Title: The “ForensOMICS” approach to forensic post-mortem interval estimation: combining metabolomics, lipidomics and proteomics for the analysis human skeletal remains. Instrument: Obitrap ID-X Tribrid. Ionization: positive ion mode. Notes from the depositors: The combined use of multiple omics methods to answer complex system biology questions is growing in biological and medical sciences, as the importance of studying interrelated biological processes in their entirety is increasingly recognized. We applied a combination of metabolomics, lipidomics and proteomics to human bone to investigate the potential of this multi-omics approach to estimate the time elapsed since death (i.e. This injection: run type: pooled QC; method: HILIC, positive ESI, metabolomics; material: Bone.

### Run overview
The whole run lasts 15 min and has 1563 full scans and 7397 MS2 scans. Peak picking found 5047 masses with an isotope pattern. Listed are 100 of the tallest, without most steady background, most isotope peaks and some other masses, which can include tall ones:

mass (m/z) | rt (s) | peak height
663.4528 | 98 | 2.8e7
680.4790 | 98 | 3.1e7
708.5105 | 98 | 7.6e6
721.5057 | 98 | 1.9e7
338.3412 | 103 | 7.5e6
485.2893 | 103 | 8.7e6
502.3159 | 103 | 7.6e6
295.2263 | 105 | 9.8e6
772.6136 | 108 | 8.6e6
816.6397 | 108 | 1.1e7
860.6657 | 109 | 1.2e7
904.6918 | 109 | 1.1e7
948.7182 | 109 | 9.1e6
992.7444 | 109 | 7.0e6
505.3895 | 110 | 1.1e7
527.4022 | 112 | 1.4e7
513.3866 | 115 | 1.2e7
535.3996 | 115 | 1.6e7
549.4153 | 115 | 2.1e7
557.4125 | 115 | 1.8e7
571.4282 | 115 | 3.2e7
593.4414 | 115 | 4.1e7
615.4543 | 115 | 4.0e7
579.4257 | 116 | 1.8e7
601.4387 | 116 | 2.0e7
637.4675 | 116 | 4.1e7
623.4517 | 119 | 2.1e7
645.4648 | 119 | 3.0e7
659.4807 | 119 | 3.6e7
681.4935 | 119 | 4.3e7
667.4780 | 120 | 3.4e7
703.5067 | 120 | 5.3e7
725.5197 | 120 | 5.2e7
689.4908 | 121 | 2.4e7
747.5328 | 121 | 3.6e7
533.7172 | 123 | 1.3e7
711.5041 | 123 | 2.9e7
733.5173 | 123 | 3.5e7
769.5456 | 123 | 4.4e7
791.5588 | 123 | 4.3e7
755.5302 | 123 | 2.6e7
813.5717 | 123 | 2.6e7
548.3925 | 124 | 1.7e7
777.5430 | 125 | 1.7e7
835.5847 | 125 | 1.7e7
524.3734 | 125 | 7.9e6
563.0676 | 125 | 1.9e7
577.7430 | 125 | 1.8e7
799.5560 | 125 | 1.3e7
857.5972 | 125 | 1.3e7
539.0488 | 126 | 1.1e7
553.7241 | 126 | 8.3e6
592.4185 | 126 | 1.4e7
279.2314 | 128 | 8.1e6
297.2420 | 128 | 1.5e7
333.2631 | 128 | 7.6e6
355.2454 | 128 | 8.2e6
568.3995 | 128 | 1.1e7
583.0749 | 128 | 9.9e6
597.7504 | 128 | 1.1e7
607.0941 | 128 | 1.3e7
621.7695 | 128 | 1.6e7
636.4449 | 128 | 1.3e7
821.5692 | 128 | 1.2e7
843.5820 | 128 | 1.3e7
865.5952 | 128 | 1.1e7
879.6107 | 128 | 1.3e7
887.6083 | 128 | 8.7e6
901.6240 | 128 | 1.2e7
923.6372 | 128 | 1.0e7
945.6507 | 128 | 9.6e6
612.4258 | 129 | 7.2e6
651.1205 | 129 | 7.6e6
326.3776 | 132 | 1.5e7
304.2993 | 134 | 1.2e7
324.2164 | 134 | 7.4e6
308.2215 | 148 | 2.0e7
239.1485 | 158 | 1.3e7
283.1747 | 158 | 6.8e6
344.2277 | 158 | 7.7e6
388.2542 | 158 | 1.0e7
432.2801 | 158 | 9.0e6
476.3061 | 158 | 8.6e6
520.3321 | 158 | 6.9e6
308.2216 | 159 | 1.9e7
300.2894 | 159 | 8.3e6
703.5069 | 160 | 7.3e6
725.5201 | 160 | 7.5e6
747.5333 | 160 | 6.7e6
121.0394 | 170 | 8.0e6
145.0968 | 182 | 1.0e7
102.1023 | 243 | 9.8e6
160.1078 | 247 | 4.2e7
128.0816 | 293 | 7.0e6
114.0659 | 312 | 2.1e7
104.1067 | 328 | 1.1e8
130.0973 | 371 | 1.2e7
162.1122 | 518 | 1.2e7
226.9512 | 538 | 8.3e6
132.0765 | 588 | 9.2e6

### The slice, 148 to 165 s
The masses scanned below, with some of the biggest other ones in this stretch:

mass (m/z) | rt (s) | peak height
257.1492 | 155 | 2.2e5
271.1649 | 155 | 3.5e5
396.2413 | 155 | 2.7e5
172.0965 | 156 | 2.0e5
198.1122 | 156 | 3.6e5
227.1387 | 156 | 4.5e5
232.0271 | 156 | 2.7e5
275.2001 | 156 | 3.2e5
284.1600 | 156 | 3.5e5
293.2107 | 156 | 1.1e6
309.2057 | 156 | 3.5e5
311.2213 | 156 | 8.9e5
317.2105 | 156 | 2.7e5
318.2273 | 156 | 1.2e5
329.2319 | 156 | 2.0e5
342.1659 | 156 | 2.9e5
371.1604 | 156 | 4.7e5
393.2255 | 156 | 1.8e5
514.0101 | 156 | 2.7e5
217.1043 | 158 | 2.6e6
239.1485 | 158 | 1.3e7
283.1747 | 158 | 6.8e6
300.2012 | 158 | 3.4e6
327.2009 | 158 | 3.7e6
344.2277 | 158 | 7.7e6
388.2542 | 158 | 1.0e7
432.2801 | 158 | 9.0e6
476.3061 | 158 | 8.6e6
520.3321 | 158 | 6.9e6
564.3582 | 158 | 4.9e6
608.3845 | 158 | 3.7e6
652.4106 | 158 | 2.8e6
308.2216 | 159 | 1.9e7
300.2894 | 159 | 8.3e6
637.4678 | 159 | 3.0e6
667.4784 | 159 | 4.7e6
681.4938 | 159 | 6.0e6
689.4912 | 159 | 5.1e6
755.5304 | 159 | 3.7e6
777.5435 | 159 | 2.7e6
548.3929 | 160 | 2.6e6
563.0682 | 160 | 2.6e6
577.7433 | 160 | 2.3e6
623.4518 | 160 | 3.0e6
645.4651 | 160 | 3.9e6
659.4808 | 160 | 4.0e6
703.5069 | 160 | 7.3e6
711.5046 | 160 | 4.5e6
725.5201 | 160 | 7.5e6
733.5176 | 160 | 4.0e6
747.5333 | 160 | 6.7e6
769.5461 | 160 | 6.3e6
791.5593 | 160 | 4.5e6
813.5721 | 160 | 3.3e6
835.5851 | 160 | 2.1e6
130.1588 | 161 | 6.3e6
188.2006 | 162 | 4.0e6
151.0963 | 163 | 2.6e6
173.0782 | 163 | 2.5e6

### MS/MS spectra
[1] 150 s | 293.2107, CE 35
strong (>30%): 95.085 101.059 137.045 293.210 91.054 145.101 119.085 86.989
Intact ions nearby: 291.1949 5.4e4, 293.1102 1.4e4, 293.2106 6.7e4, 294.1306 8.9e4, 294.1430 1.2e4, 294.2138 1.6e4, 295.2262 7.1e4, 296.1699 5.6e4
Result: Tentative composition C18H29O3+.
Structure candidates for C18H28O3 [M+H]+, most likely first:
- 13% colnelenic acid, CCC=CCC=CC=COC=CCCCCCCC(=O)O
- 3% 17beta-Hydroxy-2-oxa-5alpha-androstan-3-one, CC12CCC3C(CCC4CC(=O)OCC43C)C1CCC2O
- 84% other
Peak formulas, by exact mass:
- m/z 91.054 C7H7+
- m/z 95.085 C7H11+
- m/z 101.059 C5H9O2+
- m/z 119.085 C9H11+
- m/z 145.101 C11H13+
- m/z 293.210 C18H29O3+ precursor

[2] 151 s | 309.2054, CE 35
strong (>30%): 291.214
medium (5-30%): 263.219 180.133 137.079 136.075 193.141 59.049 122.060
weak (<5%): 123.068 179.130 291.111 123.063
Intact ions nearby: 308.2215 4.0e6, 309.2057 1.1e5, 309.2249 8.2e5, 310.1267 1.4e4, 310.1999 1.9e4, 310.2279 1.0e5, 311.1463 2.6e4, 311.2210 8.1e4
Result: The ion is C18H29O4+. A better scan would help confirm this. The spectrum may be mixed.

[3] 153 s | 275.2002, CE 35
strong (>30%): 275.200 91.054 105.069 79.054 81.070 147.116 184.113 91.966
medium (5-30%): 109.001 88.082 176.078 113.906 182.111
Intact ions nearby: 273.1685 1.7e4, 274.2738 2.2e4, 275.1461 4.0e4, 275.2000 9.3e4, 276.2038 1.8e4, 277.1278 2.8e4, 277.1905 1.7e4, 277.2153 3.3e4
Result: The ion is C18H27O2+. May be an in-source fragment.
Peak formulas, by exact mass:
- m/z 79.054 C6H7+
- m/z 81.070 C6H9+
- m/z 91.054 C7H7+
- m/z 105.069 C8H9+
- m/z 147.116 C11H15+
- m/z 275.200 C18H27O2+ precursor

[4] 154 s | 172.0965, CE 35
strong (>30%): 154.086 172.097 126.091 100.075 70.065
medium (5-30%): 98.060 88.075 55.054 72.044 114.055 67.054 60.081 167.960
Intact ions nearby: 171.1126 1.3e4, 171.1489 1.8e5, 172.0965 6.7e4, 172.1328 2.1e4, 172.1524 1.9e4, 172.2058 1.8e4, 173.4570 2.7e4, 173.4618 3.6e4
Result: Likely formula C8H13NO3 ([M+H]+, ion C8H14NO3+).
Peak formulas, by exact mass:
- m/z 55.054 C4H7+
- m/z 60.081 C3H10N+
- m/z 67.054 C5H7+
- m/z 70.065 C4H8N+
- m/z 72.044 C3H6NO+
- m/z 88.075 C4H10NO+
- m/z 98.060 C5H8NO+
- m/z 100.075 C5H10NO+
- m/z 114.055 C5H8NO2+
- m/z 126.091 C7H12NO+
- m/z 154.086 C8H12NO2+
- m/z 172.097 C8H14NO3+ precursor

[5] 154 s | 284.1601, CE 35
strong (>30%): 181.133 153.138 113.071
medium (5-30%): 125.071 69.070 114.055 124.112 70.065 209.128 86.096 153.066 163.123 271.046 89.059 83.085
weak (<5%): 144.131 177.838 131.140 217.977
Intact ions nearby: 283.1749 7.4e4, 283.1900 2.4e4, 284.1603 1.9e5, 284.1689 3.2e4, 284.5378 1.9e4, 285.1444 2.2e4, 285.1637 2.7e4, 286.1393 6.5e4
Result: Tentative composition C13H22N3O4+. This ion alone may not settle the call.
Peak formulas, by exact mass:
- m/z 69.070 C5H9+
- m/z 70.065 C4H8N+
- m/z 83.085 C6H11+
- m/z 86.096 C5H12N+
- m/z 89.059 C4H9O2+
- m/z 113.071 C5H9N2O+
- m/z 114.055 C5H8NO2+
- m/z 124.112 C8H14N+
- m/z 125.071 C6H9N2O+
- m/z 153.066 C7H9N2O2+
- m/z 153.138 C9H17N2+
- m/z 163.123 C10H15N2+
- m/z 181.133 C10H17N2O+
- m/z 209.128 C11H17N2O2+

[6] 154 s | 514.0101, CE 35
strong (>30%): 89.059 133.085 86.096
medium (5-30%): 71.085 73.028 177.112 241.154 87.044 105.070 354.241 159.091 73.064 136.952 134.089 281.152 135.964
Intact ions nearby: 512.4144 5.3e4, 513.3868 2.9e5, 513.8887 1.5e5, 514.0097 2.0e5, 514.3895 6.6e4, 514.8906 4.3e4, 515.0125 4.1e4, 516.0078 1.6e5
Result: Ranked ion formulas (unconfirmed): C22H13ClN3O8S+ 0.14. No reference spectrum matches. The spectrum may be mixed.

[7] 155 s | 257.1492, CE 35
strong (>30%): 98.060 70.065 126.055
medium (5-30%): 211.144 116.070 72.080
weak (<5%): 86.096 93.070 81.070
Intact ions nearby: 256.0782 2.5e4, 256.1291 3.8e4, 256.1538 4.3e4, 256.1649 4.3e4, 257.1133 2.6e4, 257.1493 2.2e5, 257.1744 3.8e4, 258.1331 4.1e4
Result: Likely formula C12H20N2O4 ([M+H]+, ion C12H21N2O4+). Class: Carboxylic acids and derivatives.
Structure candidates for C12H20N2O4 [M+H]+, most likely first:
- 16% CCC(C)C(NC(=O)CN1CCCC1=O)C(=O)O
- 12% CCC(C)C(NC(=O)C1CCCN1C=O)C(=O)O (in silico)
- 72% other
Peak formulas, by exact mass:
- m/z 70.065 C4H8N+
- m/z 72.080 C4H10N+
- m/z 86.096 C5H12N+
- m/z 98.060 C5H8NO+
- m/z 116.070 C5H10NO2+
- m/z 126.055 C6H8NO2+
- m/z 211.144 C11H19N2O2+

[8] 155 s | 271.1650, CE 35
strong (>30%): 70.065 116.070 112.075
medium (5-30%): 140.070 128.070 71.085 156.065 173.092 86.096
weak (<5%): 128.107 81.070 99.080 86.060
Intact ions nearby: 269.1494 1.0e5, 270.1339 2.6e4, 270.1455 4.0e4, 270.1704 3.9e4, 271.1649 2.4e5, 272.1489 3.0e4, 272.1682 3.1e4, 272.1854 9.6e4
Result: [M+H]+ of C13H22N2O4; a weak lead is 1-[2-(hexanoylamino)acetyl]pyrrolidine-2-carboxylic acid, CCCCCC(=O)NCC(=O)N1CCCC1C(=O)O or something close to it.
Peak formulas, by exact mass:
- m/z 70.065 C4H8N+
- m/z 71.085 C5H11+
- m/z 81.070 C6H9+
- m/z 86.096 C5H12N+
- m/z 112.075 C6H10NO+
- m/z 116.070 C5H10NO2+
- m/z 128.070 C6H10NO2+
- m/z 128.107 C7H14NO+
- m/z 140.070 C7H10NO2+
- m/z 156.065 C7H10NO3+
- m/z 173.092 C7H13N2O3+

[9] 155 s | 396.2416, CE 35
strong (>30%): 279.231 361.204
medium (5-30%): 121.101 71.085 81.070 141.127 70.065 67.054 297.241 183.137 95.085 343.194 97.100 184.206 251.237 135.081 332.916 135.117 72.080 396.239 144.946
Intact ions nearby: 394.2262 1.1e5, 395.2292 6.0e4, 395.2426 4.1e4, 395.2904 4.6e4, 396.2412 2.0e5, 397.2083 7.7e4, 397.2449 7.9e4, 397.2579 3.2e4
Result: Tentative composition C18H38NO6S+. A better scan would help confirm this.
Peak formulas, by exact mass:
- m/z 67.054 C5H7+
- m/z 71.085 C5H11+
- m/z 81.070 C6H9+
- m/z 95.085 C7H11+
- m/z 97.100 C7H13+
- m/z 121.101 C9H13+
- m/z 135.117 C10H15+
- m/z 141.127 C9H17O+
- m/z 183.137 C11H19O2+
- m/z 184.206 C12H26N+
- m/z 251.237 C17H31O+
- m/z 297.241 C18H33O3+
- m/z 343.194 C18H31O4S+
- m/z 361.204 C18H33O5S+
- m/z 396.239 C18H38NO6S+ precursor

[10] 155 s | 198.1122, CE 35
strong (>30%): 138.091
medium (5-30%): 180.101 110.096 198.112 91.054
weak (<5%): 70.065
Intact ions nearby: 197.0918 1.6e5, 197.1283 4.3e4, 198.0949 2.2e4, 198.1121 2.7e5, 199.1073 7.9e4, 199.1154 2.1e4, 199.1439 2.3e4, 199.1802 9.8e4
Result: Likely formula C10H15NO3 ([M+H]+, ion C10H16NO3+).
Peak formulas, by exact mass:
- m/z 91.054 C7H7+
- m/z 110.096 C7H12N+
- m/z 138.091 C8H12NO+
- m/z 180.101 C10H14NO2+
- m/z 198.112 C10H16NO3+ precursor

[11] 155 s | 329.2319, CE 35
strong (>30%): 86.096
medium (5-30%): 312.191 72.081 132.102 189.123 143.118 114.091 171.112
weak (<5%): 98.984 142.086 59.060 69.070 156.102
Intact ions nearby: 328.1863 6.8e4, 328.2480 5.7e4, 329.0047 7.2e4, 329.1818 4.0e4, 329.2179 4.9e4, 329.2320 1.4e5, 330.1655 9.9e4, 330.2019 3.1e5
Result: No confident formula. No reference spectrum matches. The spectrum may be mixed.

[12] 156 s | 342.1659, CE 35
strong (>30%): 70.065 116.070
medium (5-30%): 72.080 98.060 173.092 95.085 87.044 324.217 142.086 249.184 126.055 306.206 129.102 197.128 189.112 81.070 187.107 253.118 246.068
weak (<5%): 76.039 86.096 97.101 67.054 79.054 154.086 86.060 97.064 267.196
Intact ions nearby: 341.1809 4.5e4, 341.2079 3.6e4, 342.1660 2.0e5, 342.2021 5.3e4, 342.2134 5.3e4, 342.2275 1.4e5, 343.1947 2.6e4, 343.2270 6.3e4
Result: Tentative composition C15H24N3O6+. This spectrum alone may not be enough to confirm it. The spectrum may be mixed.
Structure candidates for C15H23N3O6 [M+H]+, most likely first:
- 38% Pro-Glu-Pro, O=C(O)CCC(NC(=O)C1CCCN1)C(=O)N1CCCC1C(=O)O
- 62% other
Peak formulas, by exact mass:
- m/z 67.054 C5H7+
- m/z 70.065 C4H8N+
- m/z 72.080 C4H10N+
- m/z 76.039 C2H6NO2+
- m/z 79.054 C6H7+
- m/z 81.070 C6H9+
- m/z 86.096 C5H12N+
- m/z 87.044 C4H7O2+
- m/z 95.085 C7H11+
- m/z 97.101 C7H13+
- m/z 98.060 C5H8NO+
- m/z 116.070 C5H10NO2+
- m/z 126.055 C6H8NO2+
- m/z 129.102 C6H13N2O+
- m/z 142.086 C7H12NO2+
- m/z 154.086 C8H12NO2+
- m/z 173.092 C7H13N2O3+
- m/z 187.107 C8H15N2O3+
- m/z 189.112 C9H17O4+
- m/z 197.128 C10H17N2O2+
- m/z 253.118 C12H17N2O4+

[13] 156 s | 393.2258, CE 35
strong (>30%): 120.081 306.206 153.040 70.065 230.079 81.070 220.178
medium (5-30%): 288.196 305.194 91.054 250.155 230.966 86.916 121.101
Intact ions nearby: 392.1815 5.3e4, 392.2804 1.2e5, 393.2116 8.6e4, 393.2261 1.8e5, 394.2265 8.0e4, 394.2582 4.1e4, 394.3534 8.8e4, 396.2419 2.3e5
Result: Ranked ion formulas (unconfirmed): C21H30N4NaO2+ 0.18. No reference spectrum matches.

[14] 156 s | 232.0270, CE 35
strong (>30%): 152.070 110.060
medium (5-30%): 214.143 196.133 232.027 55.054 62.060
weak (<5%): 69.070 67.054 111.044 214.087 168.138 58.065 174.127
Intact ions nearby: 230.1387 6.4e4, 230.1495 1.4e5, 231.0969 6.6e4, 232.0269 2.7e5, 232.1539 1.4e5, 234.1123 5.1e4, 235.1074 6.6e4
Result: [M+H]+ of C8H9NO5S, probably Paracetamol sulfate, CC(=O)Nc1ccc(OS(=O)(=O)O)cc1.
Structure candidates for C8H9NO5S [M+H]+, most likely first:
- 72% Paracetamol sulfate, CC(=O)Nc1ccc(OS(=O)(=O)O)cc1
- 28% other
Peak formulas, by exact mass:
- m/z 55.054 C4H7+
- m/z 67.054 C5H7+
- m/z 69.070 C5H9+
- m/z 110.060 C6H8NO+
- m/z 152.070 C8H10NO2+ (*Oc1ccc(NC(C)=O)cc1)
- m/z 232.027 C8H10NO5S+ precursor

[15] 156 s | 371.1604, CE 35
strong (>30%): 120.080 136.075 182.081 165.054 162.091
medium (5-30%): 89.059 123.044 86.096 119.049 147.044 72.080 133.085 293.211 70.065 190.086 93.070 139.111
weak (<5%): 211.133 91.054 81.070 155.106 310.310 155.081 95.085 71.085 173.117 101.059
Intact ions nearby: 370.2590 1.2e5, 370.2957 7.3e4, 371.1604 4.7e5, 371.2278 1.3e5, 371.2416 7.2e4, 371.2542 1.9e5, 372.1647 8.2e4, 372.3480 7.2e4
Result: [M+H]+ of C20H22N2O5; a weak lead is CC(=O)NC(Cc1ccccc1)C(=O)NC(Cc1ccc(O)cc1)C(=O)O or something close to it. Class: Carboxylic acids and derivatives.
Peak formulas, by exact mass:
- m/z 70.065 C4H8N+
- m/z 72.080 C4H10N+
- m/z 81.070 C6H9+
- m/z 86.096 C5H12N+
- m/z 91.054 C7H7+
- m/z 93.070 C7H9+
- m/z 119.049 C8H7O+
- m/z 120.080 C8H10N+
- m/z 123.044 C7H7O2+
- m/z 136.075 C8H10NO+
- m/z 139.111 C9H15O+
- m/z 147.044 C9H7O2+
- m/z 155.106 C9H15O2+
- m/z 162.091 C10H12NO+
- m/z 165.054 C9H9O3+
- m/z 182.081 C9H12NO3+
- m/z 190.086 C11H12NO2+
- m/z 211.133 C12H19O3+

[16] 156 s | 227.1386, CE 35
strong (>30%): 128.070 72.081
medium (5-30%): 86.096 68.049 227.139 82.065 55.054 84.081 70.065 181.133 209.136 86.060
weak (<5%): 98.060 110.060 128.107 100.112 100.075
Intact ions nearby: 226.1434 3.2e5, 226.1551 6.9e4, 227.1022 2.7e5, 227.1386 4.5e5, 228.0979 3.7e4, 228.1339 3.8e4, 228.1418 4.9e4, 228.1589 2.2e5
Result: Likely formula C11H18N2O3 ([M+H]+, ion C11H19N2O3+).
Peak formulas, by exact mass:
- m/z 55.054 C4H7+
- m/z 68.049 C4H6N+
- m/z 70.065 C4H8N+
- m/z 72.081 C4H10N+
- m/z 82.065 C5H8N+
- m/z 84.081 C5H10N+
- m/z 86.060 C4H8NO+
- m/z 86.096 C5H12N+
- m/z 98.060 C5H8NO+
- m/z 110.060 C6H8NO+
- m/z 128.070 C6H10NO2+
- m/z 128.107 C7H14NO+
- m/z 181.133 C10H17N2O+
- m/z 227.139 C11H19N2O3+ precursor

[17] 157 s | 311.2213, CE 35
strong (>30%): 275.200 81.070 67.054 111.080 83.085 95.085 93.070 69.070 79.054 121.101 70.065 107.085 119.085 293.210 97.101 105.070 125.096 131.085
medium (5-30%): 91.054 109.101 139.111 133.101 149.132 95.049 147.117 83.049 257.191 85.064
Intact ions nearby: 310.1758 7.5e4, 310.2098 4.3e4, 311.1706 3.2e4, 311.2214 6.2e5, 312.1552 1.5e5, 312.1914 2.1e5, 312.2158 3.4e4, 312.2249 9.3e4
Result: Neutral losses: H2O to 293.210, 2 H2O to 275.200. No confident formula. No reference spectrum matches.

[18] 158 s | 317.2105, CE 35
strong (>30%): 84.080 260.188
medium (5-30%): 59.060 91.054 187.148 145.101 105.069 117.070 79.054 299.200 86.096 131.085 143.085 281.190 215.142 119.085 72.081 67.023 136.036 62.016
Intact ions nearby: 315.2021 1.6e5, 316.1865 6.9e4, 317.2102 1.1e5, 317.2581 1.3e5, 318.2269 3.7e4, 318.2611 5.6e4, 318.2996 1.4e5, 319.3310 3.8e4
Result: No confident formula. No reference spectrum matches. The spectrum may be mixed.

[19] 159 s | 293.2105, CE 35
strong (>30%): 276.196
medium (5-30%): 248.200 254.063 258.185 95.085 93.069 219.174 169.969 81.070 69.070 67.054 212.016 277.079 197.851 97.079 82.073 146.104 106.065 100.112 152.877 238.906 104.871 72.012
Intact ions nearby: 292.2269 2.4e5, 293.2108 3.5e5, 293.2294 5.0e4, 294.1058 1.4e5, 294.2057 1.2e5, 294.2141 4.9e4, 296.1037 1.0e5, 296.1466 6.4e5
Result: The ion is C18H29O3+. A better scan would help confirm this. Some main peaks are unassigned, so the spectrum may be mixed.

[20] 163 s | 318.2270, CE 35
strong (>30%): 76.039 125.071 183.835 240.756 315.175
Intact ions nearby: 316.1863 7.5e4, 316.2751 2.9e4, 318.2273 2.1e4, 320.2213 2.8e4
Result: Tentative composition C16H32NO5+. A better scan would help confirm this. Some main peaks are unassigned, so the spectrum may be mixed.

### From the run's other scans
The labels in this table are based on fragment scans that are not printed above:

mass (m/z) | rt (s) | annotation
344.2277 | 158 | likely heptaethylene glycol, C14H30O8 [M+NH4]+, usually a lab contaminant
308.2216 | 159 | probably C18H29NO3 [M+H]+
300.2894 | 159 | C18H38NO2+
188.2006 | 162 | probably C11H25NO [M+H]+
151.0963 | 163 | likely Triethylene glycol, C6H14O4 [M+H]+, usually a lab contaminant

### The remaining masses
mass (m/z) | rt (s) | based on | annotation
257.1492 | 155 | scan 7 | probably C12H20N2O4 [M+H]+
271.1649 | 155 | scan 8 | tentatively 1-[2-(hexanoylamino)acetyl]pyrrolidine-2-carboxylic acid or an isomer, C13H22N2O4 [M+H]+
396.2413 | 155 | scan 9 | tentatively C18H38NO6S+
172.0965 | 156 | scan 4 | probably C8H13NO3 [M+H]+
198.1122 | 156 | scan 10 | probably C10H15NO3 [M+H]+
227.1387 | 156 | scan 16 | probably C11H18N2O3 [M+H]+
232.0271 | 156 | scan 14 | likely Paracetamol sulfate, C8H9NO5S [M+H]+
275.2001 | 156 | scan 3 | C18H27O2+
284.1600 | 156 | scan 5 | tentatively C13H22N3O4+
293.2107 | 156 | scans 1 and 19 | tentatively C18H29O3+
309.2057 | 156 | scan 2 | probably C18H29O4+ (the spectrum may be mixed)
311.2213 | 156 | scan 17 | not assigned
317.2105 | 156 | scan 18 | not assigned
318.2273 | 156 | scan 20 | tentatively C16H32NO5+ (the spectrum may be mixed)
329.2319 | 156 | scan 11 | not assigned
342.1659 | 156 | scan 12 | tentatively C15H24N3O6+ (the spectrum may be mixed)
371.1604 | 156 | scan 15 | tentatively CC(=O)NC(Cc1ccccc1)C(=O)NC(Cc1ccc(O)cc1)C(=O)O or an isomer, C20H22N2O5 [M+H]+
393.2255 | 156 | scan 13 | not assigned
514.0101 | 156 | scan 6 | not assigned
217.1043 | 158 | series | likely an ethoxylated polymer, one of a series with steps of C2H4O
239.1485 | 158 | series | likely an ethoxylated polymer, one of a series with steps of C2H4O
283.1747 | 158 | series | likely an ethoxylated polymer, one of a series with steps of C2H4O
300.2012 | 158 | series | likely an ethoxylated polymer, one of a series with steps of C2H4O
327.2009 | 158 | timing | probably [M+H]+ of the molecule that gives 344.2277 (likely heptaethylene glycol), usually a lab contaminant
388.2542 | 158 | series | likely an ethoxylated polymer, one of a series with steps of C2H4O
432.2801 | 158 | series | likely an ethoxylated polymer, one of a series with steps of C2H4O
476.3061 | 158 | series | likely an ethoxylated polymer, one of a series with steps of C2H4O
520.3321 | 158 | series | likely an ethoxylated polymer, one of a series with steps of C2H4O
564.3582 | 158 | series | likely an ethoxylated polymer, one of a series with steps of C2H4O
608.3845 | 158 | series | likely an ethoxylated polymer, one of a series with steps of C2H4O
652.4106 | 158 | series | likely an ethoxylated polymer, one of a series with steps of C2H4O
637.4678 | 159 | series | likely an ethoxylated polymer, one of a series with steps of C2H4O
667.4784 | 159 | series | likely an ethoxylated polymer, one of a series with steps of C2H4O
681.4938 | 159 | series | likely an ethoxylated polymer, one of a series with steps of C2H4O
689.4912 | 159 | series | likely an ethoxylated polymer, one of a series with steps of C2H4O
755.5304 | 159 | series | likely an ethoxylated polymer, one of a series with steps of C2H4O
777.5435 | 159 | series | likely an ethoxylated polymer, one of a series with steps of C2H4O
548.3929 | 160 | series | likely an ethoxylated polymer, one of a series with steps of C2H4O
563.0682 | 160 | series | likely an ethoxylated polymer, one of a series with steps of C2H4O
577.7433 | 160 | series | likely an ethoxylated polymer, one of a series with steps of C2H4O
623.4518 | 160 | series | likely an ethoxylated polymer, one of a series with steps of C2H4O
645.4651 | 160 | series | likely an ethoxylated polymer, one of a series with steps of C2H4O
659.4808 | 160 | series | likely an ethoxylated polymer, one of a series with steps of C2H4O
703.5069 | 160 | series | likely an ethoxylated polymer, one of a series with steps of C2H4O
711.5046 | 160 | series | likely an ethoxylated polymer, one of a series with steps of C2H4O
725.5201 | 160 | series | likely an ethoxylated polymer, one of a series with steps of C2H4O
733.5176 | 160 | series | likely an ethoxylated polymer, one of a series with steps of C2H4O
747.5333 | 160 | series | likely an ethoxylated polymer, one of a series with steps of C2H4O
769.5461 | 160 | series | likely an ethoxylated polymer, one of a series with steps of C2H4O
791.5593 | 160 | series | likely an ethoxylated polymer, one of a series with steps of C2H4O
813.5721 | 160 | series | likely an ethoxylated polymer, one of a series with steps of C2H4O
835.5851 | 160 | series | likely an ethoxylated polymer, one of a series with steps of C2H4O
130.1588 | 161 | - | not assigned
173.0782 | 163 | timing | probably [M+Na]+ of the molecule that gives 151.0963 (likely Triethylene glycol), usually a lab contaminant

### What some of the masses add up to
- At 158 s, 2 masses probably come from one molecule, likely heptaethylene glycol (C14H30O8), usually a lab contaminant: 344.2277 [M+NH4]+ and 327.2009 [M+H]+.
- At 163 s, 2 masses probably come from one molecule, likely Triethylene glycol (C6H14O4), usually a lab contaminant: 151.0963 [M+H]+ and 173.0782 [M+Na]+.